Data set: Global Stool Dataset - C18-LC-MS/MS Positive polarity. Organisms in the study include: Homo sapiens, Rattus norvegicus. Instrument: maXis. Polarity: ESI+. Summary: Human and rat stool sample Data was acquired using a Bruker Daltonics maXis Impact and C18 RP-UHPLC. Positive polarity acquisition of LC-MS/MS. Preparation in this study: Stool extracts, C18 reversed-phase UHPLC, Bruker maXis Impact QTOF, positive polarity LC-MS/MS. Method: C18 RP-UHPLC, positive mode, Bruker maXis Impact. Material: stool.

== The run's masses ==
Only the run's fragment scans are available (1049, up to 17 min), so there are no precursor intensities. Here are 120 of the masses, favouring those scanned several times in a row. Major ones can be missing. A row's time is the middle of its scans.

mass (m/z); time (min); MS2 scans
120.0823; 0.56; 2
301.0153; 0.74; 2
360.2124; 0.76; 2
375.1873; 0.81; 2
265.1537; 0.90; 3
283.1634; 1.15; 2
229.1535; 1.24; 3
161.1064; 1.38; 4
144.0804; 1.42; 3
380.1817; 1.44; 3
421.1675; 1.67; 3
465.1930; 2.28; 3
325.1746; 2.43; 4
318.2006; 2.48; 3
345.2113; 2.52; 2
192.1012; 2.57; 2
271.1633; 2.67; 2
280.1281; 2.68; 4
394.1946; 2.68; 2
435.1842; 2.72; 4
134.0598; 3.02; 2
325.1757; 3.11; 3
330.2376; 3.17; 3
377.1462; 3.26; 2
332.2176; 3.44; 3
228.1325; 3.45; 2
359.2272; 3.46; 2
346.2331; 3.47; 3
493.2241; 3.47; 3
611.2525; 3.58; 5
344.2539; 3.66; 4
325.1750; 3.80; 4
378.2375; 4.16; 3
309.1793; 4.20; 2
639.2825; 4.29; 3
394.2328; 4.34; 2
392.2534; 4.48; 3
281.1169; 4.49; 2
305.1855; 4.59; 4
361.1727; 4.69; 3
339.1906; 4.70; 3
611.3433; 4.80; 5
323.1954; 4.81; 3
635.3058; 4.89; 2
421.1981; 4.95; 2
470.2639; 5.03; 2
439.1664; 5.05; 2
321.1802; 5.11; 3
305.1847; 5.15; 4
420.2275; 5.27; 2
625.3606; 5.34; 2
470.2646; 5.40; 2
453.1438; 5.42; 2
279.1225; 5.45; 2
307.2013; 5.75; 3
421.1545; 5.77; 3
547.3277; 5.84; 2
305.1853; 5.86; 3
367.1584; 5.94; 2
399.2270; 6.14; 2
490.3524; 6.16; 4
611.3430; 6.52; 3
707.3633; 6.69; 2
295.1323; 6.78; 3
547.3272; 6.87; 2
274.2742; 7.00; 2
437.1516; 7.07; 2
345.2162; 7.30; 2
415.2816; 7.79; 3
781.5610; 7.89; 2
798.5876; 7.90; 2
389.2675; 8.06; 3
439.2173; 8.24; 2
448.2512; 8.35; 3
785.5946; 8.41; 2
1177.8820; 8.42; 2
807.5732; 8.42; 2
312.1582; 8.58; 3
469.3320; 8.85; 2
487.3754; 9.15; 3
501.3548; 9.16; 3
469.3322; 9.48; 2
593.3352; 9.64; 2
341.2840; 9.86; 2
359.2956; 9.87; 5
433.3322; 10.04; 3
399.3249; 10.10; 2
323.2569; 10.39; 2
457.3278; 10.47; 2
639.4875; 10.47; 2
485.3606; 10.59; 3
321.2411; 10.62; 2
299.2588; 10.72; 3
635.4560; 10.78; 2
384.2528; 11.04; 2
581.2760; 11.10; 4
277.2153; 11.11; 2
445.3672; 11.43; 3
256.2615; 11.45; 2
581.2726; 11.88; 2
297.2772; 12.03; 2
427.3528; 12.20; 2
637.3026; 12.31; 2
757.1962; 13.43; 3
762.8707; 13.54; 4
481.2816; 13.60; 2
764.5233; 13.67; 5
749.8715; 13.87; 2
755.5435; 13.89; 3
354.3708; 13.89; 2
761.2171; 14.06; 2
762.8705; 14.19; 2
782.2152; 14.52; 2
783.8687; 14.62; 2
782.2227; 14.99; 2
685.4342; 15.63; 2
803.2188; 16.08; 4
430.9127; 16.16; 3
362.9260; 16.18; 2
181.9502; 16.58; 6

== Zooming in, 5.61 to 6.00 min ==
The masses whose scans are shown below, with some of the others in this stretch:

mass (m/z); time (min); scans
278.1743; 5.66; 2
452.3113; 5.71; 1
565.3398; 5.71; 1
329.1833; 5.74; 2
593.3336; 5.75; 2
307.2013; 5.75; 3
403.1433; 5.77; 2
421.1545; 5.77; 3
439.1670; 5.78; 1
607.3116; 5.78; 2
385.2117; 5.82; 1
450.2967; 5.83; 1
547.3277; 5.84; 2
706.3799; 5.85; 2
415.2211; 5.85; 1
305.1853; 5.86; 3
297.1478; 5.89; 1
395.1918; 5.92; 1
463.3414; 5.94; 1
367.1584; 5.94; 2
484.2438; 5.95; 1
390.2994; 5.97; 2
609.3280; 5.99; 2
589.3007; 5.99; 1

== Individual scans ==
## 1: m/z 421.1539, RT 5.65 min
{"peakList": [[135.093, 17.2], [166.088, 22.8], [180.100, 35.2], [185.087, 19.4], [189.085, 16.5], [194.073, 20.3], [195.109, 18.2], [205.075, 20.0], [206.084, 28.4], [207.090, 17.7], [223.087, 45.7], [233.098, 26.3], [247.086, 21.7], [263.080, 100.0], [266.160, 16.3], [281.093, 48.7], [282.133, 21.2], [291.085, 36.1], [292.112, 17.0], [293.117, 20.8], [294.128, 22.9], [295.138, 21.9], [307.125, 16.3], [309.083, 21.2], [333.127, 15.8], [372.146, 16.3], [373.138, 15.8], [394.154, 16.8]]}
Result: [M+H]+ of C22H21ClN6O; probably Losartan Carboxaldehyde, CCCCc1nc(Cl)c(C=O)n1Cc1ccc(-c2ccccc2-c2nn[nH]n2)cc1 or a near isomer. A better scan would help confirm this.
Annotated peaks:
- 293.117 C14H18ClN4O+
- 282.133 C15H16N5O+
- 281.093 C11H14ClN6O+
- 263.080 C11H12ClN6+
- 247.086 C16H11N2O+
- 233.098 C14H16ClN+•
- 205.075 C14H9N2+
- 194.073 C11H13ClN+
Possible structures for C22H21ClN6O [M+H]+ (probability):
- Losartan Carboxaldehyde, CCCCc1nc(Cl)c(C=O)n1Cc1ccc(-c2ccccc2-c2nn[nH]n2)cc1 0.45
- none of these 0.55

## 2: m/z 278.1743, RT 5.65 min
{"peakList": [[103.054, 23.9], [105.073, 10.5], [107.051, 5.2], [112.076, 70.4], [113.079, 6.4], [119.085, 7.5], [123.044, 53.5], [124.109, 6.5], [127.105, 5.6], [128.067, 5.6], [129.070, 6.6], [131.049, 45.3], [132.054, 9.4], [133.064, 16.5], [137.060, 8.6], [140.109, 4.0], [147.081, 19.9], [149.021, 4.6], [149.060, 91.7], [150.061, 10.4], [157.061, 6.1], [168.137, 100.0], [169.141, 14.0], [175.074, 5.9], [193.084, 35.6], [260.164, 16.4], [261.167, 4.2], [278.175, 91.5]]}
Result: C16H24NO3+; most likely C16H23NO3 as [M+H]+. No structure assigned.
Annotated peaks:
- 278.175 C16H24NO3+ precursor
- 260.164 C16H22NO2+ loss of H2O
- 175.074 C11H11O2+
- 168.137 C10H18NO+
- 149.060 C9H9O2+
- 147.081 C10H11O+
- 137.060 C8H9O2+
- 133.064 C9H9O+
- 131.049 C9H7O+
- 129.070 C10H9+
- 123.044 C7H7O2+
- 119.085 C9H11+
- 112.076 C6H10NO+
- 103.054 C8H7+
Possible structures for C16H23NO3 [M+H]+ (probability):
- O=C(CCCCc1ccc(O)c(O)c1)N1CCCCC1 0.44
- none of these 0.56

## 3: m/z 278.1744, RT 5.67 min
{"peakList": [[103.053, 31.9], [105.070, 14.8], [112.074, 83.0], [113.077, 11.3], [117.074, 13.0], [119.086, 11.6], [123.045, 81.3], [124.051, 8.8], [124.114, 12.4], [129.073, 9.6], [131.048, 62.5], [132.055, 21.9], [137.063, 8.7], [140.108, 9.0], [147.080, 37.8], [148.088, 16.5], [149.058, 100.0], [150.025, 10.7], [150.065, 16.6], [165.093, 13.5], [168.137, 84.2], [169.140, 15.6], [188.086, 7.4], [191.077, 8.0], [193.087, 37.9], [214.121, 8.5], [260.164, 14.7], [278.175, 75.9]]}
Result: C16H24NO3+; most likely C16H23NO3 as [M+H]+. No structure assigned.

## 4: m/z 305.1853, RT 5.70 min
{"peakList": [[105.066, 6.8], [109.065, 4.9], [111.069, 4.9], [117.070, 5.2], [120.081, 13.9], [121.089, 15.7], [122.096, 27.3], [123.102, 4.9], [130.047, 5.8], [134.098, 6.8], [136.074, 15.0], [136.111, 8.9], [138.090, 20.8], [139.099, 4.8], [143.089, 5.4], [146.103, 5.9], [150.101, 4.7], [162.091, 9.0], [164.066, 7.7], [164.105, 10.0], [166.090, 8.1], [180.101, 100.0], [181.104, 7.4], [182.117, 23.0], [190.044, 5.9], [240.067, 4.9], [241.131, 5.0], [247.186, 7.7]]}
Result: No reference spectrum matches. No confident formula. By mass alone: 122.096 C8H12N+, 120.081 C8H10N+, 117.070 C9H9+.

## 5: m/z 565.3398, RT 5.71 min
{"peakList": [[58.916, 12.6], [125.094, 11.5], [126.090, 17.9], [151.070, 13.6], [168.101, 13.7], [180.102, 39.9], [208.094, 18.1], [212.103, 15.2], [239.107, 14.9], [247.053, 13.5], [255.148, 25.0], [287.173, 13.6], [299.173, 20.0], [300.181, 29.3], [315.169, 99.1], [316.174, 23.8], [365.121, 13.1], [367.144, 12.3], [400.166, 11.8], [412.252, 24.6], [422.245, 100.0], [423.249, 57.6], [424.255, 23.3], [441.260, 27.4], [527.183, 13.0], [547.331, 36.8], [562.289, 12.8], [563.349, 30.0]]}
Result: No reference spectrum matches. Tentative formulas, best first: C29H49N4O5S+ 0.13. Losses from the precursor: H2O to 547.331.

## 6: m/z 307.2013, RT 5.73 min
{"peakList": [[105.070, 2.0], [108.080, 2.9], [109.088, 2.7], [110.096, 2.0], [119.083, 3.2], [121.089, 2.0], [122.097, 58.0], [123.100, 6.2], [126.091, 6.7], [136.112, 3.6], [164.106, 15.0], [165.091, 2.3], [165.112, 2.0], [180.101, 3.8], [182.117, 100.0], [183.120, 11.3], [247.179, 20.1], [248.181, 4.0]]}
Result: Tentative composition C17H27N2O3+.
Annotated peaks:
- 247.179 C15H23N2O+ loss of C2H4O2
- 182.117 C10H16NO2+
- 164.106 C10H14NO+
- 126.091 C7H12NO+
- 122.097 C8H12N+

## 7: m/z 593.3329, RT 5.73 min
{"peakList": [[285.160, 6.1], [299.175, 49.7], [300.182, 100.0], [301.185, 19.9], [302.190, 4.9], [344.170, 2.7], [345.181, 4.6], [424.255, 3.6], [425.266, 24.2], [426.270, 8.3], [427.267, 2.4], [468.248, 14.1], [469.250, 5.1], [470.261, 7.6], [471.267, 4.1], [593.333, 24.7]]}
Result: C33H45N4O6+; most likely C33H44N4O6 as [M+H]+. No structure assigned. Likely class: Tetrapyrroles and derivatives.
Annotated peaks:
- 593.333 C33H45N4O6+ precursor
- 471.267 C30H35N2O3+
- 470.261 C26H36N3O5+
- 468.248 C26H34N3O5+
- 345.181 C19H25N2O4+
- 299.175 C18H23N2O2+
- 285.160 C17H21N2O2+
Possible structures for C33H44N4O6 [M+H]+ (probability):
- Urobilinogen, CCC1=C(C)C(Cc2[nH]c(Cc3[nH]c(CC4NC(=O)C(C)=C4CC)c(C)c3CCC(=O)O)c(CCC(=O)O)c2C)NC1=O 0.49
- CCC=C(C)C(Cc1[nH]c(C=C2N=C(CC3NC(=O)C(C)=C3CC)C(C)=C2CCC(=O)O)c(CCC(=O)O)c1C)NC=O 0.04
- none of these 0.47

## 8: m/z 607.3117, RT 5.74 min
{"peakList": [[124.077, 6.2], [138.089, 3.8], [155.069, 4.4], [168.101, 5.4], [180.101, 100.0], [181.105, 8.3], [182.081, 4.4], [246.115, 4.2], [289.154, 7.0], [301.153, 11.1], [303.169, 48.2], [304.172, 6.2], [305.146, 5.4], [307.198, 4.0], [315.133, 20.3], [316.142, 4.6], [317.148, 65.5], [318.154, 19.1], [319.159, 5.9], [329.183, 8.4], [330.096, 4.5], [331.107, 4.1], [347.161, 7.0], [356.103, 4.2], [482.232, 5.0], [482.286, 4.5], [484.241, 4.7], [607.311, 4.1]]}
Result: C33H43N4O7+; most likely C33H42N4O7 as [M+H]+. No structure assigned. Likely class: Tetrapyrroles and derivatives.
Annotated peaks:
- 607.311 C33H43N4O7+ precursor
- 484.241 C26H34N3O6+
- 482.232 C31H32NO4+
- 347.161 C18H23N2O5+
- 331.107 C20H15N2O3+
- 330.096 C17H16NO6+
- 317.148 C17H21N2O4+
- 315.133 C17H19N2O4+
- 305.146 C11H21N4O6+
- 303.169 C17H23N2O3+
- 301.153 C17H21N2O3+
- 289.154 C16H21N2O3+
- 182.081 C9H12NO3+
- 180.101 C10H14NO2+
- 168.101 C9H14NO2+
- 124.077 C7H10NO+

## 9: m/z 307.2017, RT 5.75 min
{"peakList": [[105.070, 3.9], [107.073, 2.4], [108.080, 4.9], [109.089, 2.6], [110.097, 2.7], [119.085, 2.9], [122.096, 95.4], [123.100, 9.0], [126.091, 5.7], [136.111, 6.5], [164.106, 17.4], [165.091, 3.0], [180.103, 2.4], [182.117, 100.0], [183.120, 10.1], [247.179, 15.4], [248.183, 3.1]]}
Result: Tentative composition C17H27N2O3+.
Annotated peaks:
- 247.179 C15H23N2O+ loss of C2H4O2
- 182.117 C10H16NO2+
- 164.106 C10H14NO+
- 136.111 C9H14N+
- 126.091 C7H12NO+
- 122.096 C8H12N+
- 108.080 C7H10N+

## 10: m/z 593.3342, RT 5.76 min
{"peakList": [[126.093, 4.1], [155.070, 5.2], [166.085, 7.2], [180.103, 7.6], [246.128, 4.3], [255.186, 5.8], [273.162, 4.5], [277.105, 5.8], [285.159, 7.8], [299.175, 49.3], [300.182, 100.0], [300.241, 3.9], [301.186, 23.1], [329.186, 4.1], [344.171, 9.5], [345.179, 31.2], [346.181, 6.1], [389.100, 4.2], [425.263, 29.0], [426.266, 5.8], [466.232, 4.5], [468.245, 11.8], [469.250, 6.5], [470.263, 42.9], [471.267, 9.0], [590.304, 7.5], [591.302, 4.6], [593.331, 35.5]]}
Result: C33H45N4O6+; most likely C33H44N4O6 as [M+H]+. No structure assigned. Likely class: Tetrapyrroles and derivatives.
Annotated peaks:
- 593.331 C33H45N4O6+ precursor
- 470.263 C26H36N3O5+
- 469.250 C30H33N2O3+
- 468.245 C26H34N3O5+
- 466.232 C26H32N3O5+
- 425.263 C22H37N2O6+
- 329.186 C19H25N2O3+
- 300.182 C15H26NO5+
- 299.175 C18H23N2O2+
- 285.159 C17H21N2O2+
- 273.162 C21H21+
- 255.186 C17H23N2+
- 246.128 C18H16N+
- 180.103 C10H14NO2+
- 166.085 C9H12NO2+
- 155.070 C8H11O3+
Possible structures for C33H44N4O6 [M+H]+ (probability):
- Urobilinogen, CCC1=C(C)C(Cc2[nH]c(Cc3[nH]c(CC4NC(=O)C(C)=C4CC)c(C)c3CCC(=O)O)c(CCC(=O)O)c2C)NC1=O 0.49
- CCC=C(C)C(Cc1[nH]c(C=C2N=C(CC3NC(=O)C(C)=C3CC)C(C)=C2CCC(=O)O)c(CCC(=O)O)c1C)NC=O 0.04
- none of these 0.47

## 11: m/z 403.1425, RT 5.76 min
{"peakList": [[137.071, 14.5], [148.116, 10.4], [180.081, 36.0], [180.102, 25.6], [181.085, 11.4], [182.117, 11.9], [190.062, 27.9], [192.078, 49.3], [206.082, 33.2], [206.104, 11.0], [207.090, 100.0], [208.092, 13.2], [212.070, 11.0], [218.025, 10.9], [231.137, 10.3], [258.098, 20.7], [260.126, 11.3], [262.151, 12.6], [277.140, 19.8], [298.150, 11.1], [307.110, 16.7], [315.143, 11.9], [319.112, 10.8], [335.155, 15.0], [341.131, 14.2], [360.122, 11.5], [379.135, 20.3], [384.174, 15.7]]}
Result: Tentative composition C22H20ClN6+. Much of the strong signal is not assigned to this ion.

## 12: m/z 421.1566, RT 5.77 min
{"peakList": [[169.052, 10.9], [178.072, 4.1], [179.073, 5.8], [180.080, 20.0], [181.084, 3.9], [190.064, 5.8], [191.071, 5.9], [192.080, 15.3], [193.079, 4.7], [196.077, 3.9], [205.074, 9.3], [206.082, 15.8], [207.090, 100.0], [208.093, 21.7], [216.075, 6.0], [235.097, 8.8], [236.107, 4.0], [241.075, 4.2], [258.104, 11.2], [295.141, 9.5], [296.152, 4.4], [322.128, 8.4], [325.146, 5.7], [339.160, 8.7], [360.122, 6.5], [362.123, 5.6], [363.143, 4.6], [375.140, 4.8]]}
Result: Tentative: Losartan Carboxaldehyde (C22H21ClN6O, [M+H]+), CCCCc1nc(Cl)c(C=O)n1Cc1ccc(-c2ccccc2-c2nn[nH]n2)cc1, or a close isomer.
Annotated peaks:
- 339.160 C22H19N4+ loss of H3ClN2O
- 241.075 C17H9N2+
- 235.097 C14H11N4+
- 207.090 C14H11N2+
- 206.082 C14H10N2+•
- 196.077 C13H10NO+
- 192.080 C14H10N+
- 190.064 C14H8N+
- 180.080 C13H10N+
- 169.052 C8H10ClN2+

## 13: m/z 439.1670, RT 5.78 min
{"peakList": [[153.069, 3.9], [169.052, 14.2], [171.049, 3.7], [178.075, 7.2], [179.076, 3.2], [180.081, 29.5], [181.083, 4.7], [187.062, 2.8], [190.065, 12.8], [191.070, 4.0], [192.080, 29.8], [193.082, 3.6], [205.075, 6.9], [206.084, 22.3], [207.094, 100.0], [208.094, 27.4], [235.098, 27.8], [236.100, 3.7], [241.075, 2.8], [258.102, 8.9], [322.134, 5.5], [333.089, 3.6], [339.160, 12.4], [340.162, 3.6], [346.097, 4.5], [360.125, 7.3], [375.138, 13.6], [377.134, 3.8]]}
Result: [M+H]+ of C22H23ClN6O2; a weak lead is CC(O)CCc1nc(Cl)c(CO)n1Cc1ccc(-c2ccccc2-c2nn[nH]n2)cc1 or something close to it.
Annotated peaks:
- 207.094 C13H16Cl+
- 206.084 C14H10N2+•
- 205.075 C14H9N2+
- 190.065 C14H8N+
- 180.081 C13H10N+
- 169.052 C8H10ClN2+
Possible structures for C22H23ClN6O2 [M+H]+ (probability):
- CC(O)CCc1nc(Cl)c(CO)n1Cc1ccc(-c2ccccc2-c2nn[nH]n2)cc1 0.23
- CCCC(O)c1nc(Cl)c(CO)n1Cc1ccc(-c2ccccc2-c2nn[nH]n2)cc1 0.06
- none of these 0.71

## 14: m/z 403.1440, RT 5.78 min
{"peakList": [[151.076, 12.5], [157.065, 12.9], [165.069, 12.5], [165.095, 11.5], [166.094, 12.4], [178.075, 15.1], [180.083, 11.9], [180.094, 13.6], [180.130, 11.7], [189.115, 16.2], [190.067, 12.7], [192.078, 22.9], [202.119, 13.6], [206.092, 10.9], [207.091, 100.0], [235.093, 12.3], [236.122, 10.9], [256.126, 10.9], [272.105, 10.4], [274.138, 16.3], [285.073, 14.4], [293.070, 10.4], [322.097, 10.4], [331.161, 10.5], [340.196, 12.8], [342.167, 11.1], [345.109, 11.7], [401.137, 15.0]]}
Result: Comes out with scan 13, and the two masses fit one molecule, C22H23ClN6O2, as [M+H]+ there and [M+H-2H2O]+ here. The ion is then C22H20ClN6+.

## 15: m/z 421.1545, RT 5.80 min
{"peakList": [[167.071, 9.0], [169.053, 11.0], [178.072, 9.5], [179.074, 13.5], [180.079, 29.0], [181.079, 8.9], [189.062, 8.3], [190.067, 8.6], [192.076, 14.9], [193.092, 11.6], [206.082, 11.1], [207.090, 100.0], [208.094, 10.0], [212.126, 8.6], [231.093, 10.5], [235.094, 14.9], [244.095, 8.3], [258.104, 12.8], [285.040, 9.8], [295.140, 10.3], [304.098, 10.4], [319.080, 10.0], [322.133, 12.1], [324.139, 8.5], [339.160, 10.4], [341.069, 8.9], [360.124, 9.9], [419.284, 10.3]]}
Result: Elutes with scan 13, and the two masses fit one molecule, C22H23ClN6O2, as [M+H]+ there and [M+H-H2O]+ here. From this scan alone: Likely Losartan Carboxaldehyde, CCCCc1nc(Cl)c(C=O)n1Cc1ccc(-c2ccccc2-c2nn[nH]n2)cc1 (C22H21ClN6O, [M+H]+). Likely class: Azoles.
Annotated peaks:
- 339.160 C22H19N4+ loss of H3ClN2O
- 304.098 C14H15ClN5O+
- 258.104 C16H17ClN+
- 244.095 C9H15ClN5O+
- 231.093 C15H16Cl+
- 207.090 C14H11N2+
- 180.079 C13H10N+
- 179.074 C13H9N+•
- 178.072 C7H8N5O+
- 169.053 C8H10ClN2+
Possible structures for C22H21ClN6O [M+H]+ (probability):
- Losartan Carboxaldehyde, CCCCc1nc(Cl)c(C=O)n1Cc1ccc(-c2ccccc2-c2nn[nH]n2)cc1 0.79
- none of these 0.21

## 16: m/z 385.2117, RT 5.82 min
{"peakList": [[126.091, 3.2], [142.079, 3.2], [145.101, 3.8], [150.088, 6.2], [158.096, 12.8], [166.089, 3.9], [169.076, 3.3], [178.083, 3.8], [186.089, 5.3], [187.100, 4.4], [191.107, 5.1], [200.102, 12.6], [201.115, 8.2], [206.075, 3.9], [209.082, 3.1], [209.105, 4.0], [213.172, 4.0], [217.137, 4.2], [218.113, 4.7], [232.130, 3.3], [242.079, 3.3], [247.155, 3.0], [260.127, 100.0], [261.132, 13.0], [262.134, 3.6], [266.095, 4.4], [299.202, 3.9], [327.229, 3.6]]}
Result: Tentative composition C22H29N2O4+.
Annotated peaks:
- 260.127 C15H18NO3+
- 209.105 C14H13N2+
- 191.107 C12H15O2+
- 158.096 C11H12N+

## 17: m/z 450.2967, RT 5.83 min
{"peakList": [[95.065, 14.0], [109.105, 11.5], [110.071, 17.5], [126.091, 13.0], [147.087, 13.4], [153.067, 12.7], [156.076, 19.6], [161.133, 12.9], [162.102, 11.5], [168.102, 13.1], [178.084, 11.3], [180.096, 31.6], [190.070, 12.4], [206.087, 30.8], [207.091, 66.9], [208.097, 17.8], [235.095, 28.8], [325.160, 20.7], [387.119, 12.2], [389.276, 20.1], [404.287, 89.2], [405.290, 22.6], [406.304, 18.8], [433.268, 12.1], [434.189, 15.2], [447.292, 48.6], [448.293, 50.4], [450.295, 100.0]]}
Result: Tentative composition C24H40N3O5+.

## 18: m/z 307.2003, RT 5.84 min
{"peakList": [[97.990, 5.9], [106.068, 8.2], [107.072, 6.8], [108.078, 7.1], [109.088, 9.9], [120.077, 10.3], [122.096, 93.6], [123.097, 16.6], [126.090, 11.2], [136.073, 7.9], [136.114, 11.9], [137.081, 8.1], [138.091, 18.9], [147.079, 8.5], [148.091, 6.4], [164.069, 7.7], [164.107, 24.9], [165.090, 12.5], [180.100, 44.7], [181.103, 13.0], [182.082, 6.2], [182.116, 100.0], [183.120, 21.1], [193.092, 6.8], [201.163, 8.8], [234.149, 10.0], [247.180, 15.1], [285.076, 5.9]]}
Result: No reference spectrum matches. No confident formula. Losses from the precursor: C2H4O2 to 247.180.

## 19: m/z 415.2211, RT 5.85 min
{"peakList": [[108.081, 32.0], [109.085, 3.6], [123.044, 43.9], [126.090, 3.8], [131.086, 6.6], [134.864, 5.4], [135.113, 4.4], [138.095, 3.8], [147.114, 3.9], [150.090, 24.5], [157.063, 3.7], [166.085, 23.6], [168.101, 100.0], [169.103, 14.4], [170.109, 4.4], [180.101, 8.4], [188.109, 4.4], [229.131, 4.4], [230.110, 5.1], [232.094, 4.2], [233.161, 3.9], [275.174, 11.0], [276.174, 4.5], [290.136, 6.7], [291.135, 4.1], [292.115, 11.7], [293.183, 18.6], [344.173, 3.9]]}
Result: Ion formula C23H31N2O5+; adduct and structure open.
Annotated peaks:
- 291.135 C15H19N2O4+
- 275.174 C16H23N2O2+
- 180.101 C10H14NO2+
- 168.101 C9H14NO2+
- 166.085 C9H12NO2+
- 150.090 C9H12NO+
- 135.113 C5H15N2O2+
- 131.086 C10H11+
- 123.044 C7H7O2+
- 108.081 C7H10N+

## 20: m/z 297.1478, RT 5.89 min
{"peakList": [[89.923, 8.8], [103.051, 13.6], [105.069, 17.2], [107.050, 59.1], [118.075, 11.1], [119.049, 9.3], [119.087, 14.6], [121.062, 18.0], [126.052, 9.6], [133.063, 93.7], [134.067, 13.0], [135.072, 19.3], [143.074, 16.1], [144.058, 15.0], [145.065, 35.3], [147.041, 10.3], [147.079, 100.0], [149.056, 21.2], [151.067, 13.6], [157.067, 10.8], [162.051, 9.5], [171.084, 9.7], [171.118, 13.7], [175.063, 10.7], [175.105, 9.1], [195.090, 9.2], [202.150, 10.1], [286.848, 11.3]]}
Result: Ion formula C19H21O3+; adduct and structure open. A better scan would help confirm this. Much of the strong signal is not assigned to this ion.

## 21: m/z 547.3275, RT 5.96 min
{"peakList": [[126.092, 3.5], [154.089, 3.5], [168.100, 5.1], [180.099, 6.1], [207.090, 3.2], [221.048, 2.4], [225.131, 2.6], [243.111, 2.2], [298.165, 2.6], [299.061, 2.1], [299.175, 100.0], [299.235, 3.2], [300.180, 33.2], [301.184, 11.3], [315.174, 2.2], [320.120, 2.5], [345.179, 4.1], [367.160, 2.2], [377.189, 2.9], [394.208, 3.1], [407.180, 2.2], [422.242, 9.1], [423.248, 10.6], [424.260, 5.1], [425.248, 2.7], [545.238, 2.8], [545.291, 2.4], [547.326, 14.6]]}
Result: C32H43N4O4+; most likely C32H42N4O4 as [M+H]+. No structure assigned.
Annotated peaks:
- 547.326 C32H43N4O4+ precursor
- 423.248 C25H33N3O3+•
- 422.242 C25H32N3O3+
- 345.179 C19H25N2O4+
- 299.175 C18H23N2O2+

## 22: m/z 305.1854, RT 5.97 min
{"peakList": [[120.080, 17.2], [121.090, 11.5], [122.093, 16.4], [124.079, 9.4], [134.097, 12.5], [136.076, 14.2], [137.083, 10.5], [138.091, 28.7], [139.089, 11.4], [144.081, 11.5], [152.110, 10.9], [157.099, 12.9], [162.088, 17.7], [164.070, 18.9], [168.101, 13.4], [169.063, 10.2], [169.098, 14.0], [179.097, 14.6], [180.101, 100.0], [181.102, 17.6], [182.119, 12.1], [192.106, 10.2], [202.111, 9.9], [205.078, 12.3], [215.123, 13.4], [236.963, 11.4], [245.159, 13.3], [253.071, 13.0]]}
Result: Tentative composition C17H25N2O3+.
Annotated peaks:
- 180.101 C10H14NO2+
- 169.098 C8H13N2O2+
- 168.101 C9H14NO2+
- 164.070 C9H10NO2+
- 144.081 C10H10N+
- 138.091 C8H12NO+
- 137.083 C8H11NO+•
- 136.076 C8H10NO+
- 134.097 C9H12N+
- 120.080 C8H10N+

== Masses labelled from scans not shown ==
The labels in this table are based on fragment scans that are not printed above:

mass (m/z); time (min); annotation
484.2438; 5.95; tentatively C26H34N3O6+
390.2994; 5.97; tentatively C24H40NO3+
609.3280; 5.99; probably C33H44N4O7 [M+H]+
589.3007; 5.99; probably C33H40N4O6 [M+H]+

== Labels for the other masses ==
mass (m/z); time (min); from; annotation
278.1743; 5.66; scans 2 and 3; probably C16H23NO3 [M+H]+
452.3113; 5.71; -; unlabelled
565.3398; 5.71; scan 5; unlabelled
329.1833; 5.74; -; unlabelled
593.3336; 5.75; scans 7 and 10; probably C33H44N4O6 [M+H]+
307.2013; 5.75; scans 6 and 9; tentatively C17H27N2O3+
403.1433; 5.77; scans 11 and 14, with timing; probably [M+H-2H2O]+ of the molecule that gives 439.1670 (C22H23ClN6O2)
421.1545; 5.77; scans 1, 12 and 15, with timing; likely Losartan Carboxaldehyde or an isomer, C22H21ClN6O [M+H]+, though it may just be [M+H-H2O]+ of the molecule that gives 439.1670 (C22H23ClN6O2)
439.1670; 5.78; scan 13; tentatively CC(O)CCc1nc(Cl)c(CO)n1Cc1ccc(-c2ccccc2-c2nn[nH]n2)cc1 or an isomer, C22H23ClN6O2 [M+H]+
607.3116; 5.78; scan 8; probably C33H42N4O7 [M+H]+
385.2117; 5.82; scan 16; tentatively C22H29N2O4+
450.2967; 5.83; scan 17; tentatively C24H40N3O5+
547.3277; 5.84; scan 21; probably C32H42N4O4 [M+H]+
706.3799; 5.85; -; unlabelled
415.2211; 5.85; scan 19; C23H31N2O5+
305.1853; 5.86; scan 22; tentatively C17H25N2O3+
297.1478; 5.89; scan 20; probably C19H21O3+ (the spectrum may be mixed)
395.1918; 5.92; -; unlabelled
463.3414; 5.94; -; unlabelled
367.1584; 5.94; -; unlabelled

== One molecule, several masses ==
- At 5.78 min, 2 masses probably come from one molecule, tentatively CC(O)CCc1nc(Cl)c(CO)n1Cc1ccc(-c2ccccc2-c2nn[nH]n2)cc1 or an isomer (C22H23ClN6O2): 439.1670 [M+H]+ and 403.1433 [M+H-2H2O]+.